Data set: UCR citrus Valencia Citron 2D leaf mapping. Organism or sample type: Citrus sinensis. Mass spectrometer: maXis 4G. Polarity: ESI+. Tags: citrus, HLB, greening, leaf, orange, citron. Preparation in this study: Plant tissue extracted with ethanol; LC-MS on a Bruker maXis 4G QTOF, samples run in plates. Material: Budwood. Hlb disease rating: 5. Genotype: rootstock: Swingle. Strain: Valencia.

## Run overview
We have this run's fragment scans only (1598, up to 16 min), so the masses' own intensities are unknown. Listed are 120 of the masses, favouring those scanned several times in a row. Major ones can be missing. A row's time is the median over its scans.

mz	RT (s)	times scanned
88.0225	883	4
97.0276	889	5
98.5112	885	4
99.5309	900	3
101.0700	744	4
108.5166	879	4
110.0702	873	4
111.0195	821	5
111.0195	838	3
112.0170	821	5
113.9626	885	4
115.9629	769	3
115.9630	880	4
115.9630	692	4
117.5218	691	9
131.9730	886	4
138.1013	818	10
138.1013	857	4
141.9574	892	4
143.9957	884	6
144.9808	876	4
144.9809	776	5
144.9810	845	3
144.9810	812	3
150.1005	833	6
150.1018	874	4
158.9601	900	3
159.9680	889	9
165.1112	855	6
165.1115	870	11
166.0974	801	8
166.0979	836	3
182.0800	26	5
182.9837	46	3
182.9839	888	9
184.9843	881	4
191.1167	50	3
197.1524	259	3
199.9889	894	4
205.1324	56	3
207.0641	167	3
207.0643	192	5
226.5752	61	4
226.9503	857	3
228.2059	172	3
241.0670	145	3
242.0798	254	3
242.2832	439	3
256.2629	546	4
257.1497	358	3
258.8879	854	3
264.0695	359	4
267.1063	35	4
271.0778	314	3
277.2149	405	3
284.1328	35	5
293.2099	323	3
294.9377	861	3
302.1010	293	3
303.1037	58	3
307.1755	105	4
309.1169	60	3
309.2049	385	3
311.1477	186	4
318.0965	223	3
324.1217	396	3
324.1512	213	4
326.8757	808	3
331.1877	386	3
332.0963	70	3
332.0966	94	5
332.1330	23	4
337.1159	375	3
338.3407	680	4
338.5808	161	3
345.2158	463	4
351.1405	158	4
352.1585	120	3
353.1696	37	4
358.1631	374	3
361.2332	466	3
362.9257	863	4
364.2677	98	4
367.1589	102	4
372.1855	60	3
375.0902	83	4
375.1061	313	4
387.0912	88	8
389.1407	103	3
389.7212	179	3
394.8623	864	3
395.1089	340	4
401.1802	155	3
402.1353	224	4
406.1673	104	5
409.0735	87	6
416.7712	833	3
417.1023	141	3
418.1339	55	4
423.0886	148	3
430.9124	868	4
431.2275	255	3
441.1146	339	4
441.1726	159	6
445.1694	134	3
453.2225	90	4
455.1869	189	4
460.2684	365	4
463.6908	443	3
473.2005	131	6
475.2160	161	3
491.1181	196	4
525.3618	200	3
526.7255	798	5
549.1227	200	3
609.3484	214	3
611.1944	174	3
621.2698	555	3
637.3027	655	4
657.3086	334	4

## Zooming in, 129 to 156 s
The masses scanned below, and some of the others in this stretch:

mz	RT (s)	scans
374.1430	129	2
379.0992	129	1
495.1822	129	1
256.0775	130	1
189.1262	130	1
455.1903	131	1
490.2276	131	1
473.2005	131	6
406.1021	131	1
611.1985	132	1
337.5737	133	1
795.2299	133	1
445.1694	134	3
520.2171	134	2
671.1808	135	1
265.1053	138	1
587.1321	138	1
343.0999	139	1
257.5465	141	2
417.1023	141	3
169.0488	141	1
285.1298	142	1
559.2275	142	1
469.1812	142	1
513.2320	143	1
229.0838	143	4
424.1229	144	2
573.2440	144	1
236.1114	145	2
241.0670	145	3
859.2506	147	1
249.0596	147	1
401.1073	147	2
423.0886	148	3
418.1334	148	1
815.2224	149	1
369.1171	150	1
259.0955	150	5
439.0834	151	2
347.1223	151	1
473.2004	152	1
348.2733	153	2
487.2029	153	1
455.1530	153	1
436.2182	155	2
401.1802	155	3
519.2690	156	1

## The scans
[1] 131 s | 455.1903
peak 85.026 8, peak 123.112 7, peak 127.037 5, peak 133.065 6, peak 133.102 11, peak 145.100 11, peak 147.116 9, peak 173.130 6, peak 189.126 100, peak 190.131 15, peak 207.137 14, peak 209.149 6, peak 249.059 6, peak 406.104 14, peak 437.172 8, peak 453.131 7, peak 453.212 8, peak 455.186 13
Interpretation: Composition C22H31O10+; not identified further.
Assigned peaks: 85.026 C4H5O2+ | 127.037 C6H7O3+ | 133.065 C9H9O+ | 145.100 C11H13+ | 147.116 C11H15+ | 173.130 C13H17+ | 189.126 C13H17O+ | 207.137 C13H19O2+ | 249.059 C9H13O8+ | 455.186 C22H31O10+ (precursor)

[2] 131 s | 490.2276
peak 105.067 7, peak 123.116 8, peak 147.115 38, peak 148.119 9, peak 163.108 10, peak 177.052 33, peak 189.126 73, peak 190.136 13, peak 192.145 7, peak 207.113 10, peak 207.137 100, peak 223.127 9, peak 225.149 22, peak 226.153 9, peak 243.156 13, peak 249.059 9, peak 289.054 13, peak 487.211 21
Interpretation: Best ion formula, uncertain: C22H36NO11+.
Assigned peaks: 123.116 C9H15+ | 147.115 C11H15+ | 177.052 C10H9O3+ | 189.126 C13H17O+ | 207.113 C16H15+ | 207.137 C13H19O2+ | 225.149 C13H21O3+ | 243.156 C13H23O4+ | 249.059 C9H13O8+ | 289.054 C11H13O9+

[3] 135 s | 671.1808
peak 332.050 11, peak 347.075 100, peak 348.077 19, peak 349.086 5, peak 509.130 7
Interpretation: C29H35O18+; most likely C29H34O18 as [M+H]+. No structure assigned.
Assigned peaks: 347.075 C17H15O8+ | 349.086 C24H13O3+
Chance of each structure for C29H34O18 [M+H]+: COc1cc(-c2oc3cc(O)c(OC)c(O)c3c(=O)c2OC2OC(COC3OC(CO)C(O)C(O)C3O)C(O)C(O)C2O)ccc1O 0.08 | Limocitrin 3-O-sophoroside, COc1cc(-c2oc3c(OC)c(O)cc(O)c3c(=O)c2OC2OC(CO)C(O)C(O)C2OC2OC(CO)C(O)C(O)C2O)ccc1O 0.03 | COc1cc(-c2oc3c(OC)c(O)cc(O)c3c(=O)c2OC2OC(COC3OC(CO)C(O)C(O)C3O)C(O)C(O)C2O)ccc1O (in silico) 0.03 | not listed 0.86

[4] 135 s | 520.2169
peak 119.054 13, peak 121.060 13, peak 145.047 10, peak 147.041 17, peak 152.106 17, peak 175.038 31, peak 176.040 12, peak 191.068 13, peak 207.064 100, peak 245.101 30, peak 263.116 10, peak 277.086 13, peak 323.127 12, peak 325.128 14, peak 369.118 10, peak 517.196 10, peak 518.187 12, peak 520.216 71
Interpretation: C26H34NO10+; most likely C26H33NO10 as [M+H]+. No structure assigned. This scan alone may not settle the call.
Assigned peaks: 145.047 C6H9O4+ | 152.106 C9H14NO+ | 175.038 C10H7O3+ | 191.068 C11H11O3+ | 207.064 C11H11O4+ | 245.101 C11H17O6+ | 323.127 C20H19O4+ | 325.128 C16H21O7+ | 520.216 C26H34NO10+ (precursor)
Chance of each structure for C26H33NO10 [M+H]+: CNCCc1ccc(OC2OC(COC(=O)C=Cc3cc(OC)c(O)c(OC)c3)C(O)C(O)C2O)cc1 (in silico) 0.19 | not listed 0.81

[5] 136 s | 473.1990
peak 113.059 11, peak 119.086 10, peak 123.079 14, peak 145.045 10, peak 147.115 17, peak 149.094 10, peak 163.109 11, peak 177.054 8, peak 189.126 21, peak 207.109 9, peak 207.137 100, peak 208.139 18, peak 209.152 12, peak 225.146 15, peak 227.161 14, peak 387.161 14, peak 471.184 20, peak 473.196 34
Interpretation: Best ion formula, uncertain: C22H33O11+.
Assigned peaks: 113.059 C6H9O2+ | 119.086 C9H11+ | 123.079 C8H11O+ | 147.115 C11H15+ | 149.094 C10H13O+ | 163.109 C11H15O+ | 177.054 C10H9O3+ | 189.126 C13H17O+ | 207.137 C13H19O2+ | 209.152 C13H21O2+ | 225.146 C13H21O3+ | 227.161 C13H23O3+ | 387.161 C18H27O9+ | 473.196 C22H33O11+ (precursor)

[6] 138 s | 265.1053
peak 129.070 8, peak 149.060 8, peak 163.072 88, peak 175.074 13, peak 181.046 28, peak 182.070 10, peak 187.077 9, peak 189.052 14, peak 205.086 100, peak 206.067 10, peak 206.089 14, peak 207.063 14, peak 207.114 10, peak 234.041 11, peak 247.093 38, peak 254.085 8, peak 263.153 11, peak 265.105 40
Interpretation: Best ion formula, uncertain: C14H17O5+.
Assigned peaks: 129.070 C10H9+ | 149.060 C9H9O2+ | 175.074 C11H11O2+ | 189.052 C11H9O3+ | 205.086 C12H13O3+ | 207.063 C11H11O4+ | 247.093 C14H15O4+ | 265.105 C14H17O5+ (precursor)

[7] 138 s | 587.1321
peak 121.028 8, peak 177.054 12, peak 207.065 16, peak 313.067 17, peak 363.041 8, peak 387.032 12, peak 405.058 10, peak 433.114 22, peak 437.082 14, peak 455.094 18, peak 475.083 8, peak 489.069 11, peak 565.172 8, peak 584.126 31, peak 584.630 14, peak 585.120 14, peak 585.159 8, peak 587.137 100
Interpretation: Best ion formula, uncertain: C26H28NaO14+. This scan alone may not settle the call.
Assigned peaks: 121.028 C7H5O2+ | 177.054 C10H9O3+ | 207.065 C11H11O4+ | 587.137 C26H28NaO14+ (precursor)
Chance of each structure for C26H28O14 [M+Na]+: Isovitexin 2''-O-arabinoside, O=c1cc(-c2ccc(O)cc2)oc2cc(O)c(C3OC(CO)C(O)C(O)C3OC3OCC(O)C(O)C3O)c(O)c12 0.06 | O=c1cc(-c2ccc(O)cc2)oc2c(C3OC(CO)C(O)C(O)C3OC3OC(CO)C(O)C3O)c(O)cc(O)c12 0.05 | O=c1cc(-c2ccc(O)cc2)oc2c(C3OC(CO)C(O)C(O)C3OC3OCC(O)C(O)C3O)c(O)cc(O)c12 0.03 | not listed 0.86

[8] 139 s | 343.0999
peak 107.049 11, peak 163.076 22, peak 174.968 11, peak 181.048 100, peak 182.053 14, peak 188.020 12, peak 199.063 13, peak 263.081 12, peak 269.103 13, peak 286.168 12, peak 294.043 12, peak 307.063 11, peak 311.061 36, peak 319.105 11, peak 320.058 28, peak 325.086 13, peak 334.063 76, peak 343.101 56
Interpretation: Best ion formula, uncertain: C15H19O9+. This scan alone may not settle the call. Much of the strong signal is not assigned to this ion.

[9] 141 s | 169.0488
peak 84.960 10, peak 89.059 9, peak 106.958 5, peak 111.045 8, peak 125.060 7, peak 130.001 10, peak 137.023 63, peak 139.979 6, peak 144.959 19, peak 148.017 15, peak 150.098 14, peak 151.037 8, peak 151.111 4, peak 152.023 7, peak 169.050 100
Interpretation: Composition C8H9O4+; not identified further. May be an in-source fragment.

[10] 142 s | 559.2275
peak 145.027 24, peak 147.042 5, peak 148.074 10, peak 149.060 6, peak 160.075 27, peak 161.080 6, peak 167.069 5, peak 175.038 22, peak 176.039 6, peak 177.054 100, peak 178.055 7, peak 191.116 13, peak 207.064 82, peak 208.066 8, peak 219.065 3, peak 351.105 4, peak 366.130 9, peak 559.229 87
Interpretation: Best ion formula, uncertain: C28H35N2O10+.
Assigned peaks: 145.027 C9H5O2+ | 147.042 C9H7O2+ | 148.074 C9H10NO+ | 149.060 C9H9O2+ | 160.075 C10H10NO+ | 167.069 C9H11O3+ | 175.038 C10H7O3+ | 177.054 C10H9O3+ | 191.116 C11H15N2O+ | 207.064 C11H11O4+ | 366.130 C21H20NO5+ | 559.229 C28H35N2O10+ (precursor)

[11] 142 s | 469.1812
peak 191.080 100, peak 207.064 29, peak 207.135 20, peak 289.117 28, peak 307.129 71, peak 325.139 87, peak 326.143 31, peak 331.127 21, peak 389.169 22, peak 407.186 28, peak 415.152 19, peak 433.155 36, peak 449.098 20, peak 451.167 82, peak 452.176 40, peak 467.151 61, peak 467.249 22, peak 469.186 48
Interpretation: Losses from the precursor: H2O to 451.167, 3 H2O to 415.152, C6H10O5 to 307.129, C6H12O6 to 289.117.

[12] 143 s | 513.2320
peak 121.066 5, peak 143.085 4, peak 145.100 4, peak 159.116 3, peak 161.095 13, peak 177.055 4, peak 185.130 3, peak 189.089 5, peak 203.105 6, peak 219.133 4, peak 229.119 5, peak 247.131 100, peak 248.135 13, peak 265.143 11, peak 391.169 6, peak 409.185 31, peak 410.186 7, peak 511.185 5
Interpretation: C25H37O11+; most likely C25H36O11 as [M+H]+. No structure assigned.
Assigned peaks: 145.100 C11H13+ | 161.095 C11H13O+ | 177.055 C10H9O3+ | 189.089 C12H13O2+ | 203.105 C13H15O2+ | 229.119 C15H17O2+ | 247.131 C15H19O3+ | 265.143 C15H21O4+ | 391.169 C21H27O7+ | 409.185 C21H29O8+

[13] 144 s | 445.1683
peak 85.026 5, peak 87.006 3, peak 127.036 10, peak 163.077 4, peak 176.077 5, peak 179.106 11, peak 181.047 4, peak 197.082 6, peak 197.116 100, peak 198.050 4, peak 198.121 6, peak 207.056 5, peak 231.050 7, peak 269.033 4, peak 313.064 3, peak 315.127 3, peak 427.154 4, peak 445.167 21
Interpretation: Best ion formula, uncertain: C20H29O11+.
Assigned peaks: 179.106 C11H15O2+ | 197.116 C11H17O3+ | 231.050 C9H11O7+ | 445.167 C20H29O11+ (precursor)

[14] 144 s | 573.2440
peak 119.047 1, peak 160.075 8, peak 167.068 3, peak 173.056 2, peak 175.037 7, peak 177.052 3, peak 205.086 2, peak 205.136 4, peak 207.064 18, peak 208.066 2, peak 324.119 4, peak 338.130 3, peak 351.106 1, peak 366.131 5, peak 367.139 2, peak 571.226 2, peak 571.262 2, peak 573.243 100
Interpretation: C29H37N2O10+; most likely C29H36N2O10 as [M+H]+. No structure assigned.
Assigned peaks: 119.047 C8H7O+ | 160.075 C10H10NO+ | 167.068 C9H11O3+ | 175.037 C10H7O3+ | 177.052 C10H9O3+ | 205.086 C12H13O3+ | 207.064 C11H11O4+ | 324.119 C19H18NO4+ | 351.106 C17H19O8+ | 366.131 C21H20NO5+ | 573.243 C29H37N2O10+ (precursor)

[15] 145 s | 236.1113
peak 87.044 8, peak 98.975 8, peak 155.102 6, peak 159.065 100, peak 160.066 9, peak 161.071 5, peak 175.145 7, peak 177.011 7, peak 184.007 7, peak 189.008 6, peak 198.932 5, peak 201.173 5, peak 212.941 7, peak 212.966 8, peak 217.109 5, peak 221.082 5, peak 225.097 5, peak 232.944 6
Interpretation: [M+NH4]+ of C9H14O6, probably triacetin, CC(=O)OCC(COC(C)=O)OC(C)=O. This scan alone may not settle the call.
Assigned peaks: 87.044 C4H7O2+ | 159.065 C7H11O4+
Chance of each structure for C9H14O6 [M+NH4]+: triacetin, CC(=O)OCC(COC(C)=O)OC(C)=O 0.76 | not listed 0.24

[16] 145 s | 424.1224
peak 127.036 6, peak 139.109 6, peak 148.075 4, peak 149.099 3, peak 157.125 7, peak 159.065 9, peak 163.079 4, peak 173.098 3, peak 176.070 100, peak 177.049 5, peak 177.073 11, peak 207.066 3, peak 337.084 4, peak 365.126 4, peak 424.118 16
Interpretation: Best ion formula, uncertain: C19H22NO10+. This scan alone may not settle the call.
Assigned peaks: 139.109 C9H15O+ | 159.065 C7H11O4+ | 176.070 C10H10NO2+ | 424.118 C19H22NO10+ (precursor)

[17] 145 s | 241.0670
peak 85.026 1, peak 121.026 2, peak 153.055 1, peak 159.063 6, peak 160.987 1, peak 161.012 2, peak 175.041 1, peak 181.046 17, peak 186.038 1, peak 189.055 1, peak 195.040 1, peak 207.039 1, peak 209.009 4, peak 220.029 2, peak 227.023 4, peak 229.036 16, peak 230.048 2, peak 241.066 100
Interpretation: Comes out with scan 15, and the two masses fit one molecule, C9H14O6, as [M+NH4]+ there and [M+Na]+ here. [M+Na]+ of C9H14O6, probably triacetin, CC(=O)OCC(COC(C)=O)OC(C)=O.

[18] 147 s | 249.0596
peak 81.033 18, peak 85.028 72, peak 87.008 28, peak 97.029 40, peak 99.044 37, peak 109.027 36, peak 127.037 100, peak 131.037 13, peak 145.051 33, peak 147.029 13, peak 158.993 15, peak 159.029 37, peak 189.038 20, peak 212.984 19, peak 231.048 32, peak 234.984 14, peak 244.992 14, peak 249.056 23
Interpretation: Best ion formula, uncertain: C9H13O8+.
Assigned peaks: 81.033 C5H5O+ | 85.028 C4H5O2+ | 87.008 C3H3O3+ | 97.029 C5H5O2+ | 99.044 C5H7O2+ | 109.027 C6H5O2+ | 127.037 C6H7O3+ | 159.029 C6H7O5+ | 189.038 C7H9O6+ | 231.048 C9H11O7+

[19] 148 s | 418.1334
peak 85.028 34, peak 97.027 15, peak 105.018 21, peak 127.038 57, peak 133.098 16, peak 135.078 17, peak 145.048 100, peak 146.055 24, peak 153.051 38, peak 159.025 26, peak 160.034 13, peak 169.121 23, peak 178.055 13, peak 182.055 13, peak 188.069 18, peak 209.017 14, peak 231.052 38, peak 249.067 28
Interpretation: C17H24NO11+; most likely C17H20O11 as [M+NH4]+. No structure assigned. This scan alone may not settle the call.
Assigned peaks: 85.028 C4H5O2+ | 97.027 C5H5O2+ | 105.018 C3H5O4+ | 127.038 C6H7O3+ | 135.078 C9H11O+ | 145.048 C6H9O4+ | 169.121 C10H17O2+ | 188.069 C11H10NO2+
Chance of each structure for C17H20O11 [M+NH4]+: COC(=O)c1ccccc1OC1OC(COC(=O)CC(=O)O)C(O)C(O)C1O (in silico) 0.10 | not listed 0.90

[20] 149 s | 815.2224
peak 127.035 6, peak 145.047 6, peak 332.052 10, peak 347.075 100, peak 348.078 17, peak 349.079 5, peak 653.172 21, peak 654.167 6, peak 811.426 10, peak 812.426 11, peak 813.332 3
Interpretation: C35H43O22+; most likely C35H42O22 as [M+H]+. No structure assigned.
Assigned peaks: 145.047 C6H9O4+ | 347.075 C17H15O8+
Chance of each structure for C35H42O22 [M+H]+: COc1cc(-c2oc3c(OC)c(O)cc(O)c3c(=O)c2OC2OC(COC(=O)CC(C)(O)CC(=O)OC3OC(CO)C(O)C(O)C3O)C(O)C(O)C2O)ccc1O 0.16 | not listed 0.84

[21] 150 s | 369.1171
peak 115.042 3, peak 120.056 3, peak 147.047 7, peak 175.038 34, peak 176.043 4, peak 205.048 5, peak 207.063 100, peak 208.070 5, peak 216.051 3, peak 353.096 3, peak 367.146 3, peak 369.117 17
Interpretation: [M+H-H2O]+ of C17H22O10; a weak lead is COc1cc(C=CC(=O)OC2C(CO)OC(O)C(O)C2O)cc(OC)c1O or something close to it.
Assigned peaks: 175.038 C10H7O3+ | 205.048 C11H9O4+ | 207.063 C11H11O4+ | 369.117 C17H21O9+ (precursor)

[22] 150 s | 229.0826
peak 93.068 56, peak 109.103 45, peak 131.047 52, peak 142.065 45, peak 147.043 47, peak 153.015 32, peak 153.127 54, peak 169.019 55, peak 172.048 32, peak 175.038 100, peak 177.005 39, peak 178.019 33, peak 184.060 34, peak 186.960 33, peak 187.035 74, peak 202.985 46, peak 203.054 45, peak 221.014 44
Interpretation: Losses from the precursor: C3H6 to 187.035, CH3NO to 184.060.

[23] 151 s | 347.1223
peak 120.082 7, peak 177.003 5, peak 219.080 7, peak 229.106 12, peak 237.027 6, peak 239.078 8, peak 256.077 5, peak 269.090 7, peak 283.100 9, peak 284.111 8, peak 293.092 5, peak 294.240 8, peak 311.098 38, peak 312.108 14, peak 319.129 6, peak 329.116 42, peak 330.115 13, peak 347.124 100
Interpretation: Best ion formula, uncertain: C17H19N2O6+.
Assigned peaks: 219.080 C16H11O+ | 239.078 C14H11N2O2+ | 269.090 C15H13N2O3+ | 293.092 C17H13N2O3+ | 311.098 C17H15N2O4+ | 319.129 C16H19N2O5+ | 347.124 C17H19N2O6+ (precursor)

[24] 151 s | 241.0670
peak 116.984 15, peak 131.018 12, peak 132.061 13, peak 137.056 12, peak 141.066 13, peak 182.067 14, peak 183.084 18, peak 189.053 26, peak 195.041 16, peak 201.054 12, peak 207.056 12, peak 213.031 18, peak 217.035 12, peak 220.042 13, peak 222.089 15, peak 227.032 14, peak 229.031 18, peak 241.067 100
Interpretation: Comes out with scan 15, and the two masses fit one molecule, C9H14O6, as [M+NH4]+ there and [M+Na]+ here. The ion is then C9H14NaO6+.

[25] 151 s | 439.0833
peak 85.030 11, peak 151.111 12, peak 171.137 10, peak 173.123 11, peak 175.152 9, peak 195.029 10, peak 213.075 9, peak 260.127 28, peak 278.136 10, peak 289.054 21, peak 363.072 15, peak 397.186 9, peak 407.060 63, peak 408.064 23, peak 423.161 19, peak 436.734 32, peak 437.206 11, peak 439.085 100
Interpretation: Composition C17H20NaO12+; not identified further. This scan alone may not settle the call.

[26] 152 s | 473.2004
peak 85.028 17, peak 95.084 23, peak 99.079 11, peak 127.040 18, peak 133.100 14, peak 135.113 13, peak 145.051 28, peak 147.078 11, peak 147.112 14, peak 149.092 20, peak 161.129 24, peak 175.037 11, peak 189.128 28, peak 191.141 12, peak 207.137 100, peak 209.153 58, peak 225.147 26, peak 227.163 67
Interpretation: Best ion formula, uncertain: C22H33O11+.
Assigned peaks: 85.028 C4H5O2+ | 95.084 C7H11+ | 99.079 C6H11O+ | 127.040 C6H7O3+ | 133.100 C10H13+ | 175.037 C10H7O3+ | 189.128 C13H17O+ | 191.141 C13H19O+ | 207.137 C13H19O2+ | 209.153 C13H21O2+ | 225.147 C13H21O3+ | 227.163 C13H23O3+

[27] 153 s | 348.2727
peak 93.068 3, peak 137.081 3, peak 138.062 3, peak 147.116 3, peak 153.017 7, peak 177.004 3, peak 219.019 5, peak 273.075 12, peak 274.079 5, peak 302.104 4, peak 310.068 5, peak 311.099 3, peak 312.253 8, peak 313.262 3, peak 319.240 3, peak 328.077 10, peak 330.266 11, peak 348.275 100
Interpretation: Losses from the precursor: 2 H2O to 312.253. Fragments with one fitting formula: 147.116 C11H15+.

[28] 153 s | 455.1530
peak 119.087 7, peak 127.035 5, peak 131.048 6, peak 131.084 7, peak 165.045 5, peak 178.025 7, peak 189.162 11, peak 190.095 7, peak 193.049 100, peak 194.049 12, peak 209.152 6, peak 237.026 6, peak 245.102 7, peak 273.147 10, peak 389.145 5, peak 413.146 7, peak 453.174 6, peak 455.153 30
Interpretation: Best ion formula, uncertain: C21H27O11+. This ion alone may not settle the call.
Assigned peaks: 131.048 C9H7O+ | 131.084 C10H11+ | 189.162 C14H21+ | 193.049 C10H9O4+ | 209.152 C13H21O2+ | 245.102 C11H17O6+ | 273.147 C17H21O3+ | 389.145 C17H25O10+ | 455.153 C21H27O11+ (precursor)

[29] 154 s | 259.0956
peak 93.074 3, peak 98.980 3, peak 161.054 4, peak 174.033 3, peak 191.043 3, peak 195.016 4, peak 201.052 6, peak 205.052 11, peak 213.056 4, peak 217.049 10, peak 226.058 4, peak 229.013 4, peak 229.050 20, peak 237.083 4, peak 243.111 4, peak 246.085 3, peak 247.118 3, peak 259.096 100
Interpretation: Composition C15H15O4+; not identified further.

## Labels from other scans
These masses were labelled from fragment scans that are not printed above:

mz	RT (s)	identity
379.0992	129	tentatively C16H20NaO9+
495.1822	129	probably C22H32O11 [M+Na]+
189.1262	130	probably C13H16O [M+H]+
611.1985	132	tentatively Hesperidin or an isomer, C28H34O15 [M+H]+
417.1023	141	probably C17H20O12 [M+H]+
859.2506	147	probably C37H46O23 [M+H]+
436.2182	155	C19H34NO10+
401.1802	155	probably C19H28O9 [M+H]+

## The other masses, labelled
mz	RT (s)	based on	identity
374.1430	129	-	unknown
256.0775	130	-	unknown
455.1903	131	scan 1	C22H31O10+
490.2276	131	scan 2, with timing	probably [M+NH4]+ of the molecule that gives 495.1822 (C22H32O11)
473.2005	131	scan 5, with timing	probably [M+H]+ of the molecule that gives 495.1822 (C22H32O11)
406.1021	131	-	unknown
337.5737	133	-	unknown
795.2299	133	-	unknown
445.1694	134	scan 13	tentatively C20H29O11+
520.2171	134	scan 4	probably C26H33NO10 [M+H]+
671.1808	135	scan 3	probably C29H34O18 [M+H]+
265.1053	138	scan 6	tentatively C14H17O5+
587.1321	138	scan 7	tentatively C26H28NaO14+
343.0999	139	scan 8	tentatively C15H19O9+ (the spectrum may be mixed)
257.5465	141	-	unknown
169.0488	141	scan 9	probably C8H9O4+
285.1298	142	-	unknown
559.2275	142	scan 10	tentatively C28H35N2O10+
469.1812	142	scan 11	unknown
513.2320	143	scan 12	probably C25H36O11 [M+H]+
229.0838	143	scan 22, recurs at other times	unknown (perhaps background, or a peak's tail)
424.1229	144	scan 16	tentatively C19H22NO10+
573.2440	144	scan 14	probably C29H36N2O10 [M+H]+
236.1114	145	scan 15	likely triacetin, C9H14O6 [M+NH4]+
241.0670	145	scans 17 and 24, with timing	probably [M+Na]+ of the molecule that gives 236.1114 (likely triacetin)
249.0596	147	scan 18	tentatively C9H13O8+
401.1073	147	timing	probably [M+H]+ of the molecule that gives 418.1334 (C17H20O11)
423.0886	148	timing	probably [M+Na]+ of the molecule that gives 418.1334 (C17H20O11)
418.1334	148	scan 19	probably C17H20O11 [M+NH4]+
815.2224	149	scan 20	probably C35H42O22 [M+H]+
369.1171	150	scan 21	tentatively COc1cc(C=CC(=O)OC2C(CO)OC(O)C(O)C2O)cc(OC)c1O or an isomer, C17H22O10 [M+H-H2O]+
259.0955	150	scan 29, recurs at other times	probably C15H15O4+ (perhaps background, or a peak's tail)
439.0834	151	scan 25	probably C17H20NaO12+
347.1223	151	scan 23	tentatively C17H19N2O6+
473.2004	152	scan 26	tentatively C22H33O11+
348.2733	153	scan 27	unknown
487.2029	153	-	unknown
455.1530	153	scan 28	tentatively C21H27O11+
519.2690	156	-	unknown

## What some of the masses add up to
- At 129 s, 3 masses probably come from one molecule, C22H32O11: 495.1822 [M+Na]+, 473.2005 [M+H]+ and 490.2276 [M+NH4]+.
- At 145 s, 2 masses probably come from one molecule, likely triacetin (C9H14O6): 236.1114 [M+NH4]+ and 241.0670 [M+Na]+.
- At 148 s, 3 masses probably come from one molecule, C17H20O11: 418.1334 [M+NH4]+, 401.1073 [M+H]+ and 423.0886 [M+Na]+.